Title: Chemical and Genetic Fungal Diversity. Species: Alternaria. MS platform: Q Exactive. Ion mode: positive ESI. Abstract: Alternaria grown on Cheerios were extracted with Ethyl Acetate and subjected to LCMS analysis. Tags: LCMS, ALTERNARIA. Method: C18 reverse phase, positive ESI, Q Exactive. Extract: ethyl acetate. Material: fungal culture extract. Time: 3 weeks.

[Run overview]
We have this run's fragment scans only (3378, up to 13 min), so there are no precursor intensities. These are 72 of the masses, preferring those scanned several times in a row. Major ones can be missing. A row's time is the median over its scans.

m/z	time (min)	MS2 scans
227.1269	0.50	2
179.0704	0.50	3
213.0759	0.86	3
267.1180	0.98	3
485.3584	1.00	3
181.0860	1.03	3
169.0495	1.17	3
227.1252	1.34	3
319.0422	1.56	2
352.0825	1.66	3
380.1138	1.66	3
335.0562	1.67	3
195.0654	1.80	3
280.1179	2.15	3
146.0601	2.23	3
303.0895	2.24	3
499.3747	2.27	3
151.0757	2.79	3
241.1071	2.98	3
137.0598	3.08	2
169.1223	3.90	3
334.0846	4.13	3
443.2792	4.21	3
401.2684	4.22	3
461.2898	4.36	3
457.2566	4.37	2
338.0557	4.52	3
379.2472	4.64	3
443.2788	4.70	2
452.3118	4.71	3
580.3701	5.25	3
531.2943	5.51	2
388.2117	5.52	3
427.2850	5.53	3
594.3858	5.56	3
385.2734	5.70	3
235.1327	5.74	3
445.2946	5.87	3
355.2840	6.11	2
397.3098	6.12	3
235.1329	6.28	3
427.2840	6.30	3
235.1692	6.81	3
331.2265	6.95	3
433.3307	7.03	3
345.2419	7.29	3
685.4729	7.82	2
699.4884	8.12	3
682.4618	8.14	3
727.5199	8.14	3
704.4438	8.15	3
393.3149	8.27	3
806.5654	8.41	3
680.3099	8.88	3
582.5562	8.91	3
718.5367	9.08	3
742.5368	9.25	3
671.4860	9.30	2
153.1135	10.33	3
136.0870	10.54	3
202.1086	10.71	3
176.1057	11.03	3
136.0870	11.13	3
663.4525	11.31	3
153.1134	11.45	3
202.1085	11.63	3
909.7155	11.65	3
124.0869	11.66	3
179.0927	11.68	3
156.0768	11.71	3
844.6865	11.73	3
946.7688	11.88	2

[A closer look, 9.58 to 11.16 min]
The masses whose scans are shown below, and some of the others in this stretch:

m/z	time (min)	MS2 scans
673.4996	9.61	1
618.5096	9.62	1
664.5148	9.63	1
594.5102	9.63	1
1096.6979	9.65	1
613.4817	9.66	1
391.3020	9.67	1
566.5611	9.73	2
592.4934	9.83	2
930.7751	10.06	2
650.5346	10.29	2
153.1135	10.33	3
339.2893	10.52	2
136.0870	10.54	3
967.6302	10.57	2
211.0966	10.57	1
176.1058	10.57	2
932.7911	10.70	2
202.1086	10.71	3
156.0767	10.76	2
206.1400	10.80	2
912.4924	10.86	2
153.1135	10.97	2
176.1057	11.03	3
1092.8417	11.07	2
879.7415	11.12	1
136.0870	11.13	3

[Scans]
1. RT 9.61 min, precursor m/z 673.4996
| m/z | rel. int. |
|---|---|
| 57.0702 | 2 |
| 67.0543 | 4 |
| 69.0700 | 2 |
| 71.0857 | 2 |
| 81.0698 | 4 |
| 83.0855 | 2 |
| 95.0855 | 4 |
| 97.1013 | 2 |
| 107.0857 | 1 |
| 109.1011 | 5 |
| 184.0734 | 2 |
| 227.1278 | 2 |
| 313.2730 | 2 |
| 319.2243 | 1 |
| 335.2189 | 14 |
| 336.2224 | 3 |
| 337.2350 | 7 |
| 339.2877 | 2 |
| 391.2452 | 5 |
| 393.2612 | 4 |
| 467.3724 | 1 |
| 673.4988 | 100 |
Ion formula probably C39H70NaO7+.
Annotated peaks: 57.0702 C4H9+; 67.0543 C5H7+; 69.0700 C5H9+; 71.0857 C5H11+; 81.0698 C6H9+; 83.0855 C6H11+; 95.0855 C7H11+; 97.1013 C7H13+; 107.0857 C8H11+; 109.1011 C8H13+; 227.1278 C12H19O4+; 313.2730 C19H37O3+; 319.2243 C18H32NaO3+; 335.2189 C18H32NaO4+; 337.2350 C18H34NaO4+; 339.2877 C19H40NaO3+; 391.2452 C21H36NaO5+; 393.2612 C21H38NaO5+; 467.3724 C28H51O5+; 673.4988 precursor

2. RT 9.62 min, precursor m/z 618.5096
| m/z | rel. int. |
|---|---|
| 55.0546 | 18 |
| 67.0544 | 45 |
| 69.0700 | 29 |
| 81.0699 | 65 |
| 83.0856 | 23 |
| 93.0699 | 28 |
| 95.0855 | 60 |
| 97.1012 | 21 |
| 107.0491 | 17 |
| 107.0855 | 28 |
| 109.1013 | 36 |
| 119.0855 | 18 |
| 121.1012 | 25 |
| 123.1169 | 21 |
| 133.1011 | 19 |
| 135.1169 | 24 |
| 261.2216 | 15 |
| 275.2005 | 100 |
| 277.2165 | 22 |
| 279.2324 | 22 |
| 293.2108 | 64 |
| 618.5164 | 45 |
Ion formula probably C38H68NO5+. This ion alone may not settle the call.
Annotated peaks: 55.0546 C4H7+; 67.0544 C5H7+; 69.0700 C5H9+; 81.0699 C6H9+; 83.0856 C6H11+; 93.0699 C7H9+; 95.0855 C7H11+; 97.1012 C7H13+; 107.0491 C7H7O+; 107.0855 C8H11+; 109.1013 C8H13+; 119.0855 C9H11+; 121.1012 C9H13+; 123.1169 C9H15+; 133.1011 C10H13+; 135.1169 C10H15+; 261.2216 C18H29O+; 275.2005 C18H27O2+; 277.2165 C18H29O2+; 279.2324 C18H31O2+; 293.2108 C18H29O3+; 618.5164 precursor

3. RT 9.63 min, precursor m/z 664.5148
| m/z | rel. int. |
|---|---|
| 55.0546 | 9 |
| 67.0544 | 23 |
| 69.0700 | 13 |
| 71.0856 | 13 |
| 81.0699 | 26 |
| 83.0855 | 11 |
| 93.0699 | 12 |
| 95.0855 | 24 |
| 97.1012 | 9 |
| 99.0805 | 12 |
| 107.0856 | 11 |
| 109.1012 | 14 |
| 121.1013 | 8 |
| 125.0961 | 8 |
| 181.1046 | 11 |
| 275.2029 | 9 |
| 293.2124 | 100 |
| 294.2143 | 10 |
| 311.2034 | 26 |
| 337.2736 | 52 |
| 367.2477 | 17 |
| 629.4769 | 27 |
Likely formula C39H66O7 ([M+NH4]+, ion C39H70NO7+). This scan alone may not settle the call.
Annotated peaks: 55.0546 C4H7+; 67.0544 C5H7+; 69.0700 C5H9+; 71.0856 C5H11+; 81.0699 C6H9+; 83.0855 C6H11+; 93.0699 C7H9+; 95.0855 C7H11+; 97.1012 C7H13+; 99.0805 C6H11O+; 107.0856 C8H11+; 109.1012 C8H13+; 121.1013 C9H13+; 125.0961 C8H13O+; 337.2736 C21H37O3+; 367.2477 C21H35O5+; 629.4769 C39H65O6+ (H2O + NH3 lost)

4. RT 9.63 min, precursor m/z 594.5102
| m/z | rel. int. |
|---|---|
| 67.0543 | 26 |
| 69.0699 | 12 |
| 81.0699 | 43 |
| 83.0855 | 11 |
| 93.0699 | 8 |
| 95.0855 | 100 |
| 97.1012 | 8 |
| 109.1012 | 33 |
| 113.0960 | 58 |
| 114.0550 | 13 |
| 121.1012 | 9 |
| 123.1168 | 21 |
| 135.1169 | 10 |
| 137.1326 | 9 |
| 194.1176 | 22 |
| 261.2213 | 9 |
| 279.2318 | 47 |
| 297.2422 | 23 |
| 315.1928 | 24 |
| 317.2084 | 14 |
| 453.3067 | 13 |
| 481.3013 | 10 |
Ion formula probably C36H68NO5+.
Annotated peaks: 67.0543 C5H7+; 69.0699 C5H9+; 81.0699 C6H9+; 83.0855 C6H11+; 93.0699 C7H9+; 95.0855 C7H11+; 97.1012 C7H13+; 109.1012 C8H13+; 113.0960 C7H13O+; 121.1012 C9H13+; 123.1168 C9H15+; 135.1169 C10H15+; 137.1326 C10H17+; 194.1176 C11H16NO2+; 261.2213 C18H29O+; 279.2318 C18H31O2+; 297.2422 C18H33O3+

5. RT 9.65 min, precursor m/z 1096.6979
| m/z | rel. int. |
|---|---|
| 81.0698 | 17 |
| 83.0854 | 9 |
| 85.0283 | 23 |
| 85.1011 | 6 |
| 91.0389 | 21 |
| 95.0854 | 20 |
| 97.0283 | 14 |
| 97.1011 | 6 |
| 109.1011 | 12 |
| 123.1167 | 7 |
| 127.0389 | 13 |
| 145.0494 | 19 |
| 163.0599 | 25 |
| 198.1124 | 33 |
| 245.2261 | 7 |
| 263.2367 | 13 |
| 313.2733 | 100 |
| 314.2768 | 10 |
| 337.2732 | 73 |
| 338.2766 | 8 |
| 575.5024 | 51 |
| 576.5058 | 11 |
By mass alone: 163.0599 C6H11O5+, 145.0494 C6H9O4+, 127.0389 C6H7O3+, 123.1167 C9H15+, 109.1011 C8H13+, 97.1011 C7H13+, 97.0283 C5H5O2+, 95.0854 C7H11+, 91.0389 C3H7O3+, 85.1011 C6H13+, 85.0283 C4H5O2+, 83.0854 C6H11+, 81.0698 C6H9+. Commonly read as 163.0599 (hexose oxonium), though other structures fit.

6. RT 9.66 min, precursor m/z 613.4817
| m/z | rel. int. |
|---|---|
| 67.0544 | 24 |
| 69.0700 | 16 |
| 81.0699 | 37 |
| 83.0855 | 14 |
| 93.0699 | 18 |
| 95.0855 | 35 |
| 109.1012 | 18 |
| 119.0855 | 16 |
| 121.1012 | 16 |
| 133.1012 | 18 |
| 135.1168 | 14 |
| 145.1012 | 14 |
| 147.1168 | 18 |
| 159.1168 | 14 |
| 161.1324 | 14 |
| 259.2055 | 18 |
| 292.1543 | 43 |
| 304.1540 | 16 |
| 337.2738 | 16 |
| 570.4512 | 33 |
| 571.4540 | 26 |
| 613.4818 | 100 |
Ion formula probably C39H65O5+.
Annotated peaks: 67.0544 C5H7+; 69.0700 C5H9+; 81.0699 C6H9+; 83.0855 C6H11+; 93.0699 C7H9+; 95.0855 C7H11+; 109.1012 C8H13+; 119.0855 C9H11+; 121.1012 C9H13+; 133.1012 C10H13+; 135.1168 C10H15+; 145.1012 C11H13+; 147.1168 C11H15+; 159.1168 C12H15+; 161.1324 C12H17+; 259.2055 C18H27O+; 337.2738 C21H37O3+; 613.4818 precursor

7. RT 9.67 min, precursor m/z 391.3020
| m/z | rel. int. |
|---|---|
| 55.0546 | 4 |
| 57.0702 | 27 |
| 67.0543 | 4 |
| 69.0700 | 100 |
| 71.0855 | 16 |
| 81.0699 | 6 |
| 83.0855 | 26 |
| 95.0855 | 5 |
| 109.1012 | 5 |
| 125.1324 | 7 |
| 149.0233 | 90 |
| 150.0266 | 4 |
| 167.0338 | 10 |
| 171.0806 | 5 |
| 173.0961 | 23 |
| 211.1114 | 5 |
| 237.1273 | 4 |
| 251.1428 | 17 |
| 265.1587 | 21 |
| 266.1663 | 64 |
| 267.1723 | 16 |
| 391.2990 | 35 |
By mass alone: 125.1324 C9H17+, 109.1012 C8H13+, 95.0855 C7H11+, 83.0855 C6H11+, 81.0699 C6H9+, 71.0855 C5H11+, 69.0700 C5H9+, 57.0702 C4H9+.

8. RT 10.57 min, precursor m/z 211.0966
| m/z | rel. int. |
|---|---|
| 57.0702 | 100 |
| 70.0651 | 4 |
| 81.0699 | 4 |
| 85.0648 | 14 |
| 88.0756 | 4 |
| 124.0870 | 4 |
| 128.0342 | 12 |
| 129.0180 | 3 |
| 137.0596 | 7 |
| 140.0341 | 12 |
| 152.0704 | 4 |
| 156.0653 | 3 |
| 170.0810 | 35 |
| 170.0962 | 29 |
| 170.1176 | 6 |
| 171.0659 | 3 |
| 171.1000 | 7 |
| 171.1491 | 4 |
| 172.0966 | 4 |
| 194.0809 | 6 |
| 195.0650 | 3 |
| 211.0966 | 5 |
Ion formula probably C11H15O4+.
Annotated peaks: 57.0702 C4H9+; 81.0699 C6H9+; 85.0648 C5H9O+; 137.0596 C8H9O2+ (C3H6O2 lost); 211.0966 precursor

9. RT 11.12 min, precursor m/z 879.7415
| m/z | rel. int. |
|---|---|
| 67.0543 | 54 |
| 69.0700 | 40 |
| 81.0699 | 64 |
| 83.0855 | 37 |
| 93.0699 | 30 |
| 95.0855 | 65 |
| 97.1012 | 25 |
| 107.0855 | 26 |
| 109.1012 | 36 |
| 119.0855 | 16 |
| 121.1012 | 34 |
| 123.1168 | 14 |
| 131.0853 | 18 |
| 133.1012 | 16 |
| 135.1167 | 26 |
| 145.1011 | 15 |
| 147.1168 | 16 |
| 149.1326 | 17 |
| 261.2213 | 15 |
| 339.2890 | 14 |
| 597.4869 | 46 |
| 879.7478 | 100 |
By mass alone: 149.1326 C11H17+, 147.1168 C11H15+, 145.1011 C11H13+, 135.1167 C10H15+, 133.1012 C10H13+, 131.0853 C10H11+, 123.1168 C9H15+, 121.1012 C9H13+, 119.0855 C9H11+, 109.1012 C8H13+, 107.0855 C8H11+, 97.1012 C7H13+, 95.0855 C7H11+, 93.0699 C7H9+, 83.0855 C6H11+, 81.0699 C6H9+, 69.0700 C5H9+, 67.0543 C5H7+.

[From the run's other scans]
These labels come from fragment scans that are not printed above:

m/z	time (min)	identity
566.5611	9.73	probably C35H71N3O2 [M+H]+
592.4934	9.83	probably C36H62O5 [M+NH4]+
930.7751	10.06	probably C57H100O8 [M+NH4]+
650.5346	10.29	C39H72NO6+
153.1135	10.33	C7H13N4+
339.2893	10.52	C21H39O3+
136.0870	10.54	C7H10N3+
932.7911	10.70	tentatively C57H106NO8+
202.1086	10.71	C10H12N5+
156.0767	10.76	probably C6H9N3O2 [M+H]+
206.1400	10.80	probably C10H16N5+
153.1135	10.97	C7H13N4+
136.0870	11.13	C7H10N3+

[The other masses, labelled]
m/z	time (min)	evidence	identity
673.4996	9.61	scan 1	tentatively C39H70NaO7+
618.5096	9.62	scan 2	tentatively C38H68NO5+
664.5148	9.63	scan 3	probably C39H66O7 [M+NH4]+
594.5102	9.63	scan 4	tentatively C36H68NO5+
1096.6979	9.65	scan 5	no label
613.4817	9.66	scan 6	tentatively C39H65O5+
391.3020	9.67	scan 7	no label
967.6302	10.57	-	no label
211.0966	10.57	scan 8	tentatively C11H15O4+
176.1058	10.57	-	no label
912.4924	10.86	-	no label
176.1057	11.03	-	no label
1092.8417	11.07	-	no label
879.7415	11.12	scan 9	no label